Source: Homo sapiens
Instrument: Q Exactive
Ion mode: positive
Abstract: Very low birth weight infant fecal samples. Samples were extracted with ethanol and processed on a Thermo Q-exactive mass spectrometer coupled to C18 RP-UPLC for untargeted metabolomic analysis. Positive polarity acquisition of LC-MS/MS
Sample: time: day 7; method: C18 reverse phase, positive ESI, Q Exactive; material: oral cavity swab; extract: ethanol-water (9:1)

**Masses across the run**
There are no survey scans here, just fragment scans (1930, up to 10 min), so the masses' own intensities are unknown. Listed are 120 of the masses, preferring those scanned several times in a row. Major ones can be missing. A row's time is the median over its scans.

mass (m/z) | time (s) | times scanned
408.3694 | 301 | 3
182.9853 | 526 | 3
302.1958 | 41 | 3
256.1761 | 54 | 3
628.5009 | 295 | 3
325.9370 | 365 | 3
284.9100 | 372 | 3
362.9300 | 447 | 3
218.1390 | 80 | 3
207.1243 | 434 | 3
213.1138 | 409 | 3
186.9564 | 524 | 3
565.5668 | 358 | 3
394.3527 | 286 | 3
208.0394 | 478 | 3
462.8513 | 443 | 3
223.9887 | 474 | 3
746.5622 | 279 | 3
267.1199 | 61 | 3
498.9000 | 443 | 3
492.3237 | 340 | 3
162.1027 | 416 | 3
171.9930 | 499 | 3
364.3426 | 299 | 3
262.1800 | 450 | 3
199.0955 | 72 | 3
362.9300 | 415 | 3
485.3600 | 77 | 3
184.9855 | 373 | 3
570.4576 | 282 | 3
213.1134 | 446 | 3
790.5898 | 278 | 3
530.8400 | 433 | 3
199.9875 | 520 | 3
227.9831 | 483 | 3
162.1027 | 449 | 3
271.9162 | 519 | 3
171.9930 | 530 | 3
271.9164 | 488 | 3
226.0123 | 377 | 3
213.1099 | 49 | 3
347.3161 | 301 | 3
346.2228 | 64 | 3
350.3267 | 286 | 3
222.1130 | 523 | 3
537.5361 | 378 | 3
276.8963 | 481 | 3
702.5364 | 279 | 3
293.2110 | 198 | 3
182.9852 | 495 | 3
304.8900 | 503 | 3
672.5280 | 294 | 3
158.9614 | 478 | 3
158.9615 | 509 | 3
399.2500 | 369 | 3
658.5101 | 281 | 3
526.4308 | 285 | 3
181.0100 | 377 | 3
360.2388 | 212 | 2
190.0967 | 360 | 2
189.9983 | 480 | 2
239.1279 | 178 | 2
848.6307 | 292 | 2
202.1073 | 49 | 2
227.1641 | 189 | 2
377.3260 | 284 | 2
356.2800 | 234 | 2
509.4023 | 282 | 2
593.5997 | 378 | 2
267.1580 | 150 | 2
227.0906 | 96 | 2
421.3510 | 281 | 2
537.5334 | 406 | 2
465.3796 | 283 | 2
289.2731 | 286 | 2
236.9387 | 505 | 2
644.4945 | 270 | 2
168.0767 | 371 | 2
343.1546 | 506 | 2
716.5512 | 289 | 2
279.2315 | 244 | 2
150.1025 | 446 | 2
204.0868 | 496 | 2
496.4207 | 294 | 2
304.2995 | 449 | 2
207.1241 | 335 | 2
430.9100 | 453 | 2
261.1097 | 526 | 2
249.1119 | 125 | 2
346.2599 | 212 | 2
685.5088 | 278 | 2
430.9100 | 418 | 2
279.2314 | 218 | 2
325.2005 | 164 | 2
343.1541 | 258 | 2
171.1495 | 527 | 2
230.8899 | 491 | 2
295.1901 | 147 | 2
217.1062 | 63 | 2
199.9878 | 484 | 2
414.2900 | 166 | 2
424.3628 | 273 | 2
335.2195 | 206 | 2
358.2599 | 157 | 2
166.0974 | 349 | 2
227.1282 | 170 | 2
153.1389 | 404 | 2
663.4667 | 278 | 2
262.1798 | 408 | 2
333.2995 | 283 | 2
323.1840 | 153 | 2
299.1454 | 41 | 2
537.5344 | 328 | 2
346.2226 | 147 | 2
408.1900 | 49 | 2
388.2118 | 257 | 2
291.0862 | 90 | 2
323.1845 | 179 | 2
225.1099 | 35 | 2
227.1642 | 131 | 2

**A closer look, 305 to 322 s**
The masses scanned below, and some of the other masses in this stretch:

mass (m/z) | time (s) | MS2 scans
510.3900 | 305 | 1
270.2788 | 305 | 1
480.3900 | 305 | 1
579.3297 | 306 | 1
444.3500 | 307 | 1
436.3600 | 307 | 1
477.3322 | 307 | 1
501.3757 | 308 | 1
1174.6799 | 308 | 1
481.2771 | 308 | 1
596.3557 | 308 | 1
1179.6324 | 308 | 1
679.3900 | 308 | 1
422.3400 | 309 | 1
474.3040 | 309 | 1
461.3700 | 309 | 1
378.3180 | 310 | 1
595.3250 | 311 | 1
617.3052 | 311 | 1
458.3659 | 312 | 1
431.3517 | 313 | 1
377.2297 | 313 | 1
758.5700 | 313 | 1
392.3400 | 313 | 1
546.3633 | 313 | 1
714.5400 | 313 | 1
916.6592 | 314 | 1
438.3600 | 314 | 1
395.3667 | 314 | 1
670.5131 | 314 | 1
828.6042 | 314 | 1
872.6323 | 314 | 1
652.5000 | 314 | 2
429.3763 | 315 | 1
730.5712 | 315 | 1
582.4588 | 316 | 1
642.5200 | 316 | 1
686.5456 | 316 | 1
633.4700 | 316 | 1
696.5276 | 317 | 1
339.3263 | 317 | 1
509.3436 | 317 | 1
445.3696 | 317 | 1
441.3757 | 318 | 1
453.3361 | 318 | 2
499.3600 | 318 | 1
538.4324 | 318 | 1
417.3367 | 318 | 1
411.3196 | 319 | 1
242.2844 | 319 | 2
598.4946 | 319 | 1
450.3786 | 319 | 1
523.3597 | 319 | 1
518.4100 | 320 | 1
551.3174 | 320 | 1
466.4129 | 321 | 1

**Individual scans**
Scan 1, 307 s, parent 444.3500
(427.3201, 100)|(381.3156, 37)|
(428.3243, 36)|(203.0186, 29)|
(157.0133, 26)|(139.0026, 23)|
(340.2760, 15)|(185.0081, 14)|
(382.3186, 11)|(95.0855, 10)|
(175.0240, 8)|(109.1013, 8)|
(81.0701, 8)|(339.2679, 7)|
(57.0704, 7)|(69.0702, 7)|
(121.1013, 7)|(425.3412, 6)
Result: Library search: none. Formula: undetermined. Small ions: 121.1013 C9H13+, 109.1013 C8H13+, 95.0855 C7H11+, 81.0701 C6H9+, 69.0702 C5H9+, 57.0704 C4H9+.

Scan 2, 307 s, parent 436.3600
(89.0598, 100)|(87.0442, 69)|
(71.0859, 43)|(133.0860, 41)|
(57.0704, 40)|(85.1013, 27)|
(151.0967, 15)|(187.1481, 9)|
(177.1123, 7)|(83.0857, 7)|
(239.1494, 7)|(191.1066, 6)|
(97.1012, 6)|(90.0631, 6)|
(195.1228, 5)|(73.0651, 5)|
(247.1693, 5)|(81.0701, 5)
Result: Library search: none. Formula: undetermined. Small ions: 97.1012 C7H13+, 89.0598 C4H9O2+, 87.0442 C4H7O2+, 85.1013 C6H13+, 83.0857 C6H11+, 73.0651 C4H9O+, 71.0859 C5H11+, 57.0704 C4H9+.

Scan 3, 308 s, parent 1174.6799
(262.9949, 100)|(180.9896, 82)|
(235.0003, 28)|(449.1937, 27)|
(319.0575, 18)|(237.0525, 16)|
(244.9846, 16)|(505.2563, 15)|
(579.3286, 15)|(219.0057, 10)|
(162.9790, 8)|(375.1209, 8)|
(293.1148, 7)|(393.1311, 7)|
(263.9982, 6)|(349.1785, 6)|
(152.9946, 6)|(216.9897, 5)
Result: C56H106NO20P2+; most likely C28H51O10P as [2M+NH4]+. No structure assigned. Another ion of the same compound would help confirm this.
Assigned peaks:
m/z 393.1311 C16H26O9P+
m/z 319.0575 C12H16O8P+
m/z 293.1148 C12H22O6P+
m/z 262.9949 C8H8O8P+
m/z 244.9846 C8H6O7P+
m/z 237.0525 C8H14O6P+
m/z 235.0003 C7H8O7P+
m/z 219.0057 C7H8O6P+
m/z 216.9897 C7H6O6P+
m/z 180.9896 C4H6O6P+
m/z 162.9790 C4H4O5P+
m/z 152.9946 C3H6O5P+

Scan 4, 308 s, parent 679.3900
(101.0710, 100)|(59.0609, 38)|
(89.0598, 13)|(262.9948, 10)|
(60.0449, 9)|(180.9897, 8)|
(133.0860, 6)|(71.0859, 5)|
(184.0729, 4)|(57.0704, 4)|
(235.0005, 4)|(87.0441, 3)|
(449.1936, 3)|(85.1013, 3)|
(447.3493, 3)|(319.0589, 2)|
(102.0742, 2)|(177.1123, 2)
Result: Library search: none. Formula: undetermined. Small ions: 101.0710 C4H9N2O+, 89.0598 C4H9O2+, 71.0859 C5H11+, 60.0449 C2H6NO+, 59.0609 C2H7N2+.

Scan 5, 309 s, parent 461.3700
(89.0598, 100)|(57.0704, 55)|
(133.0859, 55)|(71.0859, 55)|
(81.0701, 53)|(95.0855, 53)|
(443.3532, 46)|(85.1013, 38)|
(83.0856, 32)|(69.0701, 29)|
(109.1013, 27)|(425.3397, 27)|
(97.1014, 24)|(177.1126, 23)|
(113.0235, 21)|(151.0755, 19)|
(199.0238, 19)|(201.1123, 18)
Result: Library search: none. Candidate ion formulas, none certain: C23H49N4O5+ 0.09. Small ions: 113.0235 C5H5O3+, 109.1013 C8H13+, 97.1014 C7H13+, 95.0855 C7H11+, 89.0598 C4H9O2+, 85.1013 C6H13+, 83.0856 C6H11+, 81.0701 C6H9+, 71.0859 C5H11+, 69.0701 C5H9+, 57.0704 C4H9+.

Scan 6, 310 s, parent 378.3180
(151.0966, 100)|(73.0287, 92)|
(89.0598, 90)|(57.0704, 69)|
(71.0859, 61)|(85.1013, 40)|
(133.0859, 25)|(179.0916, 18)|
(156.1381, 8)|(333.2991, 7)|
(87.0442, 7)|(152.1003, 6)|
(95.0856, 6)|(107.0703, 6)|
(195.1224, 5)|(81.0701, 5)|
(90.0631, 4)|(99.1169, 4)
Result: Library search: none. Formula: undetermined. Small ions: 107.0703 C4H11O3+, 95.0856 C7H11+, 89.0598 C4H9O2+, 87.0442 C4H7O2+, 85.1013 C6H13+, 73.0287 C3H5O2+, 71.0859 C5H11+, 57.0704 C4H9+.

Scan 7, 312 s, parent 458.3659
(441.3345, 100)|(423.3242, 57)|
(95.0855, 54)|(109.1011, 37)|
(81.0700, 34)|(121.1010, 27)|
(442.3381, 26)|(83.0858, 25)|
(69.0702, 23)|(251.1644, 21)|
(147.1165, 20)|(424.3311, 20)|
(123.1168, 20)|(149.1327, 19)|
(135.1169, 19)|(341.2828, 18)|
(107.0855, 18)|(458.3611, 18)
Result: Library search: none. Formula: undetermined. Small ions: 149.1327 C11H17+, 147.1165 C11H15+, 135.1169 C10H15+, 123.1168 C9H15+, 121.1010 C9H13+, 109.1011 C8H13+, 107.0855 C8H11+, 95.0855 C7H11+, 83.0858 C6H11+, 81.0700 C6H9+, 69.0702 C5H9+.

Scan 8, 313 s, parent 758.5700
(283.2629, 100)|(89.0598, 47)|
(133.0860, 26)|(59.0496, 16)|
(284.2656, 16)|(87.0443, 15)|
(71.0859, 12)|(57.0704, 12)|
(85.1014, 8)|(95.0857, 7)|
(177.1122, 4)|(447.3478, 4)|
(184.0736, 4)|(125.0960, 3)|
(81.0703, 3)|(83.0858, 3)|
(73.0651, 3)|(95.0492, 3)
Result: Ion formula C42H81NO8P+; adduct and structure open. Likely class: Glycerophospholipids. A better scan would help confirm this.
Assigned peaks:
m/z 283.2629 C18H35O2+
m/z 95.0857 C7H11+
m/z 87.0443 C4H7O2+
m/z 85.1014 C6H13+
m/z 71.0859 C5H11+
m/z 59.0496 C3H7O+
m/z 57.0704 C4H9+

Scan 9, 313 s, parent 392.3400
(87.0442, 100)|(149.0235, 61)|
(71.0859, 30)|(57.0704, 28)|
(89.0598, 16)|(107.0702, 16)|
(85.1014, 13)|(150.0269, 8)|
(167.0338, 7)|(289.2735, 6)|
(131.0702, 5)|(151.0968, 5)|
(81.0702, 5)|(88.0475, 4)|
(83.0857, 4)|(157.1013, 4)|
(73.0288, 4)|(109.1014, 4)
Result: Tentatively 2-[2-(2-tridecoxyethoxy)ethoxy]ethyl acetate, CCCCCCCCCCCCCOCCOCCOCCOC(C)=O or a related isomer (C21H42O5, [M+NH4]+).
Assigned peaks:
m/z 289.2735 C17H37O3+
m/z 151.0968 C6H15O4+
m/z 131.0702 C6H11O3+
m/z 107.0702 C4H11O3+
m/z 87.0442 C4H7O2+
m/z 85.1014 C6H13+
m/z 83.0857 C6H11+
m/z 81.0702 C6H9+
m/z 71.0859 C5H11+
m/z 57.0704 C4H9+

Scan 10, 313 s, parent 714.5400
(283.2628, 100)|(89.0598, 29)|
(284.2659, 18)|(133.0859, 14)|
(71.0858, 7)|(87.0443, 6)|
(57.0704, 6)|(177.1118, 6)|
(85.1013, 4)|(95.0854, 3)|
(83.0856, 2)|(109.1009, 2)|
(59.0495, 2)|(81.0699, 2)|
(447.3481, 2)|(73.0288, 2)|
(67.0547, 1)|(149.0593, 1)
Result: Likely CCCCCCCCCCCCCCCC(=O)OCCOCCOCCOCCOCCOCCOCCOCCOCCOCCO or a close isomer (C36H72O12, [M+NH4]+).
Assigned peaks:
m/z 283.2628 C18H35O2+
m/z 177.1118 C8H17O4+
m/z 133.0859 C6H13O3+
m/z 89.0598 C4H9O2+
m/z 87.0443 C4H7O2+
m/z 71.0858 C5H11+
m/z 57.0704 C4H9+

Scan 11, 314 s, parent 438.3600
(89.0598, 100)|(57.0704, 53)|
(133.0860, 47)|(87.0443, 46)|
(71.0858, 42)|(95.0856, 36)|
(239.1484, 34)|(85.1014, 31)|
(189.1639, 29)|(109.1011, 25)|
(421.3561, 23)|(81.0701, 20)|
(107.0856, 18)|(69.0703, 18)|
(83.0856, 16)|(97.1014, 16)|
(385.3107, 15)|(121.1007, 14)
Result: Ion formula C26H48NO4+; adduct and structure open. A better scan would help confirm this.
Assigned peaks:
m/z 421.3561 C26H47NO3+•
m/z 385.3107 C26H41O2+
m/z 189.1639 C14H21+
m/z 121.1007 C9H13+
m/z 109.1011 C8H13+
m/z 107.0856 C8H11+
m/z 97.1014 C7H13+
m/z 95.0856 C7H11+
m/z 87.0443 C4H7O2+
m/z 85.1014 C6H13+
m/z 83.0856 C6H11+
m/z 81.0701 C6H9+
m/z 71.0858 C5H11+
m/z 69.0703 C5H9+
m/z 57.0704 C4H9+

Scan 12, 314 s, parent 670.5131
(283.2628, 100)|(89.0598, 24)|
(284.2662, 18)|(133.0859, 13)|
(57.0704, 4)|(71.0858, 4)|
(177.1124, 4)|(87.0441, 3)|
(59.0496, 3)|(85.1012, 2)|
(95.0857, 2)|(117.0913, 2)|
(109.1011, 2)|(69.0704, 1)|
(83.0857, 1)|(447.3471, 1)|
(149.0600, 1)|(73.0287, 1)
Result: Likely CCCCCCCCCCCCCCCC(=O)OCCOCCOCCOCCOCCOCCOCCOCCOCCO or a close isomer (C34H68O11, [M+NH4]+). Likely class: Fatty Acyls.
Assigned peaks:
m/z 283.2628 C18H35O2+
m/z 133.0859 C6H13O3+
m/z 89.0598 C4H9O2+
m/z 71.0858 C5H11+
m/z 57.0704 C4H9+

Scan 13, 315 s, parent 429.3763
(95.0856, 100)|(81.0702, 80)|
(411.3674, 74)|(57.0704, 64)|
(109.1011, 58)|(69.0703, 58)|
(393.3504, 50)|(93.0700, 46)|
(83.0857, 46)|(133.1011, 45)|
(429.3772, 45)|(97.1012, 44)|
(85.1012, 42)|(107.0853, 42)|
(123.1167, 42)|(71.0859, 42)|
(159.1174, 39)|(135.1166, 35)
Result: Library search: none. Candidate ion formulas, none certain: C26H53O2S+ 0.63. The first would be C26H52O2S as [M+H]+. Under C26H53O2S+: peaks explained: 411.3674 C26H51OS+, 135.1166 C10H15+, 133.1011 C10H13+, 123.1167 C9H15+, 109.1011 C8H13+, 107.0853 C8H11+, 97.1012 C7H13+, 95.0856 C7H11+, 93.0700 C7H9+, 85.1012 C6H13+, 83.0857 C6H11+, 81.0702 C6H9+, 71.0859 C5H11+, 69.0703 C5H9+, 57.0704 C4H9+. Losses from the precursor: H2O to 411.3674.

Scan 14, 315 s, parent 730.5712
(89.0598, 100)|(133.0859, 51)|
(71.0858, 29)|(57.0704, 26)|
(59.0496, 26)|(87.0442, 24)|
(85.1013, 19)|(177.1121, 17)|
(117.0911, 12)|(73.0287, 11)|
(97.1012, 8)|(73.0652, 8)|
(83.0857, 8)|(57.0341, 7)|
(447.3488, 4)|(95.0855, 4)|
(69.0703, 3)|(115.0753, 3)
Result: Ion formula probably C37H80NO12+.
Assigned peaks:
m/z 177.1121 C8H17O4+
m/z 133.0859 C6H13O3+
m/z 117.0911 C6H13O2+
m/z 97.1012 C7H13+
m/z 89.0598 C4H9O2+
m/z 87.0442 C4H7O2+
m/z 85.1013 C6H13+
m/z 83.0857 C6H11+
m/z 73.0652 C4H9O+
m/z 73.0287 C3H5O2+
m/z 71.0858 C5H11+
m/z 59.0496 C3H7O+
m/z 57.0704 C4H9+
m/z 57.0341 C3H5O+
Candidates for C37H76O12 [M+NH4]+, with the chance of each:
CCCCCCCCCCCCCCCOCCOCCOCCOCCOCCOCCOCCOCCOCCOCCOCCO: 50%
none of these: 50%

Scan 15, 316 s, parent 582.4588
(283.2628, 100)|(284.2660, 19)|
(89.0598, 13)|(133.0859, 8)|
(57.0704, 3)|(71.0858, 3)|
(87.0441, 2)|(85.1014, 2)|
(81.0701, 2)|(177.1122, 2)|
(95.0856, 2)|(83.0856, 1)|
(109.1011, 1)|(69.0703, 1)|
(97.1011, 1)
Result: Likely CCCCCCCCCCCCCCCC(=O)OCCOCCOCCOCCOCCOCCOCCO or a close isomer (C30H60O9, [M+NH4]+).
Assigned peaks:
m/z 283.2628 C18H35O2+
m/z 133.0859 C6H13O3+
m/z 89.0598 C4H9O2+

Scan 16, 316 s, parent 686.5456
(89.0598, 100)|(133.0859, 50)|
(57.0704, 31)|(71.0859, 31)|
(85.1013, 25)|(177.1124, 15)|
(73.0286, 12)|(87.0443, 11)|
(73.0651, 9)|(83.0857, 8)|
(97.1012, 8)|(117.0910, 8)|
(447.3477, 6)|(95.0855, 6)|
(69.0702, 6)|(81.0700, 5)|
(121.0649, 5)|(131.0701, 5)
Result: Tentatively CCCCCCCCCCCCCCCOCCOCCOCCOCCOCCOCCOCCOCCOCCOCCO or a related isomer (C35H72O11, [M+NH4]+). Likely class: Organooxygen compounds.
Assigned peaks:
m/z 177.1124 C8H17O4+
m/z 133.0859 C6H13O3+
m/z 131.0701 C6H11O3+
m/z 121.0649 C8H9O+
m/z 117.0910 C6H13O2+
m/z 97.1012 C7H13+
m/z 95.0855 C7H11+
m/z 89.0598 C4H9O2+
m/z 87.0443 C4H7O2+
m/z 85.1013 C6H13+
m/z 83.0857 C6H11+
m/z 81.0700 C6H9+
m/z 73.0651 C4H9O+
m/z 73.0286 C3H5O2+
m/z 71.0859 C5H11+
m/z 69.0702 C5H9+
m/z 57.0704 C4H9+
Candidates for C35H72O11 [M+NH4]+, with the chance of each:
CCCCCCCCCCCCCCCOCCOCCOCCOCCOCCOCCOCCOCCOCCOCCO: 40%
none of these: 60%

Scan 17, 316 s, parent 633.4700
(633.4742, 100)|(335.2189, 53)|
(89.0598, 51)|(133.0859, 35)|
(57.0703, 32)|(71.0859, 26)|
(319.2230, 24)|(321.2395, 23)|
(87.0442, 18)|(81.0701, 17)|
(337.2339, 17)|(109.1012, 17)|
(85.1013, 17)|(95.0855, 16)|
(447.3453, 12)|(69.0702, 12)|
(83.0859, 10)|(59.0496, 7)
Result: C36H66NaO7+; most likely C36H66O7 as [M+Na]+. No structure assigned.
Assigned peaks:
m/z 633.4742 C36H66NaO7+ precursor
m/z 337.2339 C18H34NaO4+
m/z 335.2189 C18H32NaO4+
m/z 321.2395 C18H34NaO3+
m/z 319.2230 C18H32NaO3+
m/z 109.1012 C8H13+
m/z 95.0855 C7H11+
m/z 87.0442 C4H7O2+
m/z 85.1013 C6H13+
m/z 83.0859 C6H11+
m/z 81.0701 C6H9+
m/z 71.0859 C5H11+
m/z 69.0702 C5H9+
m/z 59.0496 C3H7O+
m/z 57.0703 C4H9+

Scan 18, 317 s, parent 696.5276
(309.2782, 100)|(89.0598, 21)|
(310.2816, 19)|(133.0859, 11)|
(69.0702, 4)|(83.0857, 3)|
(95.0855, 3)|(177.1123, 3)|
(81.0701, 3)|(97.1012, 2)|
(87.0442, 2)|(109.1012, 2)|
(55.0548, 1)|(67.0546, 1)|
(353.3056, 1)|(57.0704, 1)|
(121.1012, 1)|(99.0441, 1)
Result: Tentatively CCCCCCCCC=CCCCCCCCC(=O)OCCOCCOCCOCCOCCOCCOCCOCCOCCO or a related isomer (C36H70O11, [M+NH4]+). Likely class: Fatty Acyls.
Assigned peaks:
m/z 309.2782 C20H37O2+
m/z 133.0859 C6H13O3+
m/z 89.0598 C4H9O2+

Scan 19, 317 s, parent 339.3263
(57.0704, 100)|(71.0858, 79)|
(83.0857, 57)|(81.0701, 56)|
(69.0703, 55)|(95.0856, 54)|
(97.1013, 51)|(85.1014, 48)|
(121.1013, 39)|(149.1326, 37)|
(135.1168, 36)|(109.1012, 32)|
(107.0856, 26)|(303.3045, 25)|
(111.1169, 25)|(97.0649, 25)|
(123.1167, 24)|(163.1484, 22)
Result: C22H43O2+; most likely C22H44O3 as [M+H-H2O]+. No structure assigned.
Assigned peaks:
m/z 303.3045 C22H39+
m/z 163.1484 C12H19+
m/z 149.1326 C11H17+
m/z 135.1168 C10H15+
m/z 123.1167 C9H15+
m/z 121.1013 C9H13+
m/z 111.1169 C8H15+
m/z 109.1012 C8H13+
m/z 107.0856 C8H11+
m/z 97.1013 C7H13+
m/z 97.0649 C6H9O+
m/z 95.0856 C7H11+
m/z 85.1014 C6H13+
m/z 83.0857 C6H11+
m/z 81.0701 C6H9+
m/z 71.0858 C5H11+
m/z 69.0703 C5H9+
m/z 57.0704 C4H9+

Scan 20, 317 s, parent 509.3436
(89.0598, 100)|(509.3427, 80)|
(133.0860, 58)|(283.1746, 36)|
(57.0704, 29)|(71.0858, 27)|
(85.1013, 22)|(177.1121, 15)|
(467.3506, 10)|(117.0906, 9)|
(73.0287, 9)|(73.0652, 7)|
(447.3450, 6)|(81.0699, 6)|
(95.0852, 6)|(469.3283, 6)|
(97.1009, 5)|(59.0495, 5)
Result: Ion formula probably C27H50NaO7+.
Assigned peaks:
m/z 509.3427 C27H50NaO7+ precursor
m/z 447.3450 C26H48NaO4+
m/z 283.1746 C12H27O7+
m/z 117.0906 C6H13O2+
m/z 97.1009 C7H13+
m/z 95.0852 C7H11+
m/z 85.1013 C6H13+
m/z 81.0699 C6H9+
m/z 73.0652 C4H9O+
m/z 73.0287 C3H5O2+
m/z 71.0858 C5H11+
m/z 59.0495 C3H7O+
m/z 57.0704 C4H9+

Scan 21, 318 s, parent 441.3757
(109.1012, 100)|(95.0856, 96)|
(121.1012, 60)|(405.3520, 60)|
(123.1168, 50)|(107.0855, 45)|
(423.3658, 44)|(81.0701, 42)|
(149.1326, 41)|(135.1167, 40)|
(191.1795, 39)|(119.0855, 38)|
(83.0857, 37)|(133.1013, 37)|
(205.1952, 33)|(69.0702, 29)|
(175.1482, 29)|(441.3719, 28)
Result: Ion formula probably C30H49O2+. A better scan would help confirm this.
Assigned peaks:
m/z 441.3719 C30H49O2+ precursor
m/z 405.3520 C30H45+
m/z 205.1952 C15H25+
m/z 191.1795 C14H23+
m/z 175.1482 C13H19+
m/z 149.1326 C11H17+
m/z 135.1167 C10H15+
m/z 133.1013 C10H13+
m/z 123.1168 C9H15+
m/z 121.1012 C9H13+
m/z 119.0855 C9H11+
m/z 109.1012 C8H13+
m/z 107.0855 C8H11+
m/z 95.0856 C7H11+
m/z 83.0857 C6H11+
m/z 81.0701 C6H9+
m/z 69.0702 C5H9+

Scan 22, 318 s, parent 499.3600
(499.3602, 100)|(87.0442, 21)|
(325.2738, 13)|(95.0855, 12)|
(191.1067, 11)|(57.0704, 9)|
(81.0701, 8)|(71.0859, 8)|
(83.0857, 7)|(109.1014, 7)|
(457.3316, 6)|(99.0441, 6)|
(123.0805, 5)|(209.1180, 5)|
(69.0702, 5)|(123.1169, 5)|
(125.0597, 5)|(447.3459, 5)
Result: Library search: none. Candidate ion formulas, none certain: C28H51O7+ 0.13. Small ions: 123.1169 C9H15+, 109.1014 C8H13+, 95.0855 C7H11+, 87.0442 C4H7O2+, 83.0857 C6H11+, 81.0701 C6H9+, 71.0859 C5H11+, 69.0702 C5H9+, 57.0704 C4H9+.

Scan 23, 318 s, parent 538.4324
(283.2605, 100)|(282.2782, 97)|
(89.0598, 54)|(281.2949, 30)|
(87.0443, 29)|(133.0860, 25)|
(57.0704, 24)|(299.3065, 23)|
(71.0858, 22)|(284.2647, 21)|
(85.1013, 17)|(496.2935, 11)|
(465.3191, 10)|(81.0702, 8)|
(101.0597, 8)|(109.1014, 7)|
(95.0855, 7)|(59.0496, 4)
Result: Ion formula probably C28H60NO8+.
Assigned peaks:
m/z 282.2782 C18H36NO+
m/z 109.1014 C8H13+
m/z 101.0597 C5H9O2+
m/z 95.0855 C7H11+
m/z 87.0443 C4H7O2+
m/z 85.1013 C6H13+
m/z 81.0702 C6H9+
m/z 71.0858 C5H11+
m/z 59.0496 C3H7O+
m/z 57.0704 C4H9+

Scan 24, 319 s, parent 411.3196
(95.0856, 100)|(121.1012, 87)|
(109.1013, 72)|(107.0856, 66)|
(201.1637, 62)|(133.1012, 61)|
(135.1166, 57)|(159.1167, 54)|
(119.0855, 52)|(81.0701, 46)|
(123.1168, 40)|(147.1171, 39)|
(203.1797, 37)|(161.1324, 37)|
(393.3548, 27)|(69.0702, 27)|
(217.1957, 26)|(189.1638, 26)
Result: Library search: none. Candidate ion formulas, none certain: C23H43N2O4+ 0.23. Small ions: 161.1324 C12H17+, 159.1167 C12H15+, 147.1171 C11H15+, 135.1166 C10H15+, 133.1012 C10H13+, 123.1168 C9H15+, 121.1012 C9H13+, 119.0855 C9H11+, 109.1013 C8H13+, 107.0856 C8H11+, 95.0856 C7H11+, 81.0701 C6H9+, 69.0702 C5H9+.

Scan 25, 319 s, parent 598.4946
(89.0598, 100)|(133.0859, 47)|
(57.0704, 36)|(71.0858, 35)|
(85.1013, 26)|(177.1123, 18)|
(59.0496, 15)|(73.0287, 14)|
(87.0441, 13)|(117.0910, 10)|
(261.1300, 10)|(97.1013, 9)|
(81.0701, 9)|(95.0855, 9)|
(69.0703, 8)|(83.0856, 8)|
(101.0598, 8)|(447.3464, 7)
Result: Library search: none. Formula: undetermined. Small ions: 97.1013 C7H13+, 95.0855 C7H11+, 89.0598 C4H9O2+, 87.0441 C4H7O2+, 85.1013 C6H13+, 83.0856 C6H11+, 81.0701 C6H9+, 73.0287 C3H5O2+, 71.0858 C5H11+, 69.0703 C5H9+, 59.0496 C3H7O+, 57.0704 C4H9+.

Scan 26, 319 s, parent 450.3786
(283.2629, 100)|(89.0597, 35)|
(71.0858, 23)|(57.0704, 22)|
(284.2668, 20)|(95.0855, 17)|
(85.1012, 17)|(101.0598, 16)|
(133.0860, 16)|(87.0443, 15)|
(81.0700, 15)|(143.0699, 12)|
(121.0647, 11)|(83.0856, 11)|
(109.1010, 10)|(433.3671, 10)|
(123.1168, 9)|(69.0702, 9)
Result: C24H52NO6+; most likely C24H48O6 as [M+NH4]+. No structure assigned. A better scan would help confirm this.
Assigned peaks:
m/z 143.0699 C7H11O3+
m/z 123.1168 C9H15+
m/z 121.0647 C8H9O+
m/z 109.1010 C8H13+
m/z 101.0598 C5H9O2+
m/z 95.0855 C7H11+
m/z 87.0443 C4H7O2+
m/z 85.1012 C6H13+
m/z 83.0856 C6H11+
m/z 81.0700 C6H9+
m/z 71.0858 C5H11+
m/z 69.0702 C5H9+
m/z 57.0704 C4H9+
Candidates for C24H48O6 [M+NH4]+, with the chance of each:
CCCCCCCCCCCCCCCOCCOCCOCCOCCOC=O (in silico): 15%
none of these: 85%

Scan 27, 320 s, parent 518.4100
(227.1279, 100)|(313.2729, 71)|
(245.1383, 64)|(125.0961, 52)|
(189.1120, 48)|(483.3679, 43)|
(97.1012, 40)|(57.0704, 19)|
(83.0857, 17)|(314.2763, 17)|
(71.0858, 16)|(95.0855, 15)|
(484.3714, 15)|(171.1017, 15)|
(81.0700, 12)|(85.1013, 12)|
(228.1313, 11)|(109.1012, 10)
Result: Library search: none. Formula: undetermined. Small ions: 109.1012 C8H13+, 97.1012 C7H13+, 95.0855 C7H11+, 85.1013 C6H13+, 83.0857 C6H11+, 81.0700 C6H9+, 71.0858 C5H11+, 57.0704 C4H9+.

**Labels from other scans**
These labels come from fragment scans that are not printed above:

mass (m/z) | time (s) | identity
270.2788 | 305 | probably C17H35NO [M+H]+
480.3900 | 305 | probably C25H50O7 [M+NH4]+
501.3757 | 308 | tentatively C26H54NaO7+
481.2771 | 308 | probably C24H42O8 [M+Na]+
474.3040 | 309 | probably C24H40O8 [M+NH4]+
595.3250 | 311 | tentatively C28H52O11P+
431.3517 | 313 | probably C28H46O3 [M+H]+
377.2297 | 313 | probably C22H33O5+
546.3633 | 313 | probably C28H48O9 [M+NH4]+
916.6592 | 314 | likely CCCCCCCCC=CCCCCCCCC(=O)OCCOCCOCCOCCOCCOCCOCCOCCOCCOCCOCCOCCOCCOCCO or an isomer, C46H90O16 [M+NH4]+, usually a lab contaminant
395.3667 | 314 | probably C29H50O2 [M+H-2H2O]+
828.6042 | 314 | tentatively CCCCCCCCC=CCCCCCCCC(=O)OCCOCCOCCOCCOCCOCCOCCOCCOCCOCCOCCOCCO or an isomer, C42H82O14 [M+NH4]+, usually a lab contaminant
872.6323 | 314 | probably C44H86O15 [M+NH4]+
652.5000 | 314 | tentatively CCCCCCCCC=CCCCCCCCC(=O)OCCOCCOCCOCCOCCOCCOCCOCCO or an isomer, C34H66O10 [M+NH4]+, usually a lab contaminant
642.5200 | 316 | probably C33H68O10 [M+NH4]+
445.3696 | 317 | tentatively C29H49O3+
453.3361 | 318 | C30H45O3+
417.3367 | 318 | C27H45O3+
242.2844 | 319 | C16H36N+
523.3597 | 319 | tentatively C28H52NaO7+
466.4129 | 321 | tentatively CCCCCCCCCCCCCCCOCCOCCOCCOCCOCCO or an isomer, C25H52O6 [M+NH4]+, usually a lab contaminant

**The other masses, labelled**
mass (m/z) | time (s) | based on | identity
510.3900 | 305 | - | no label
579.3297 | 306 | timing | probably [M+H]+ of the molecule that gives 1174.6799 (C28H51O10P)
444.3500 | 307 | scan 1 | no label
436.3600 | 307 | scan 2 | no label
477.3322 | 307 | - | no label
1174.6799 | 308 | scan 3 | probably C28H51O10P [2M+NH4]+
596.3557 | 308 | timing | probably [M+NH4]+ of the molecule that gives 1174.6799 (C28H51O10P)
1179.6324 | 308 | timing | probably [2M+Na]+ of the molecule that gives 1174.6799 (C28H51O10P)
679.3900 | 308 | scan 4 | no label
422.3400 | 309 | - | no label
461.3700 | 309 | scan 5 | no label
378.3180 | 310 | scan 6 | no label
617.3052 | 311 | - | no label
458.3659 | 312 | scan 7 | no label
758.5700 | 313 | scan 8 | probably C42H81NO8P+
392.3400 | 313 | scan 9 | tentatively 2-[2-(2-tridecoxyethoxy)ethoxy]ethyl acetate or an isomer, C21H42O5 [M+NH4]+, usually a lab contaminant
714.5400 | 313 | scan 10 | likely CCCCCCCCCCCCCCCC(=O)OCCOCCOCCOCCOCCOCCOCCOCCOCCOCCO or an isomer, C36H72O12 [M+NH4]+, usually a lab contaminant
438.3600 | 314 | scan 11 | probably C26H48NO4+
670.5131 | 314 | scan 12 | likely CCCCCCCCCCCCCCCC(=O)OCCOCCOCCOCCOCCOCCOCCOCCOCCO or an isomer, C34H68O11 [M+NH4]+, usually a lab contaminant
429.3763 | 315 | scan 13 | no label
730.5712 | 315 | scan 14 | tentatively C37H80NO12+
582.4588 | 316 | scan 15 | likely CCCCCCCCCCCCCCCC(=O)OCCOCCOCCOCCOCCOCCOCCO or an isomer, C30H60O9 [M+NH4]+, usually a lab contaminant
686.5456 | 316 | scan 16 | tentatively CCCCCCCCCCCCCCCOCCOCCOCCOCCOCCOCCOCCOCCOCCOCCO or an isomer, C35H72O11 [M+NH4]+, usually a lab contaminant
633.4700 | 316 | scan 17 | probably C36H66O7 [M+Na]+
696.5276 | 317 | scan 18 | tentatively CCCCCCCCC=CCCCCCCCC(=O)OCCOCCOCCOCCOCCOCCOCCOCCOCCO or an isomer, C36H70O11 [M+NH4]+, usually a lab contaminant
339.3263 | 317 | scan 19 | probably C22H44O3 [M+H-H2O]+
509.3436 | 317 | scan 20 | tentatively C27H50NaO7+
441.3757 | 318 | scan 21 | tentatively C30H49O2+
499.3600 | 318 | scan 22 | no label
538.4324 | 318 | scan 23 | tentatively C28H60NO8+
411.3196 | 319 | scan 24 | no label
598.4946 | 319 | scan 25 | no label
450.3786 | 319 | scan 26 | probably C24H48O6 [M+NH4]+
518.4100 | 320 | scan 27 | no label
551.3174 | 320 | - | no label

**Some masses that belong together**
- At 308 s, 4 masses probably come from one molecule, C28H51O10P: 1174.6799 [2M+NH4]+, 579.3297 [M+H]+, 596.3557 [M+NH4]+ and 1179.6324 [2M+Na]+.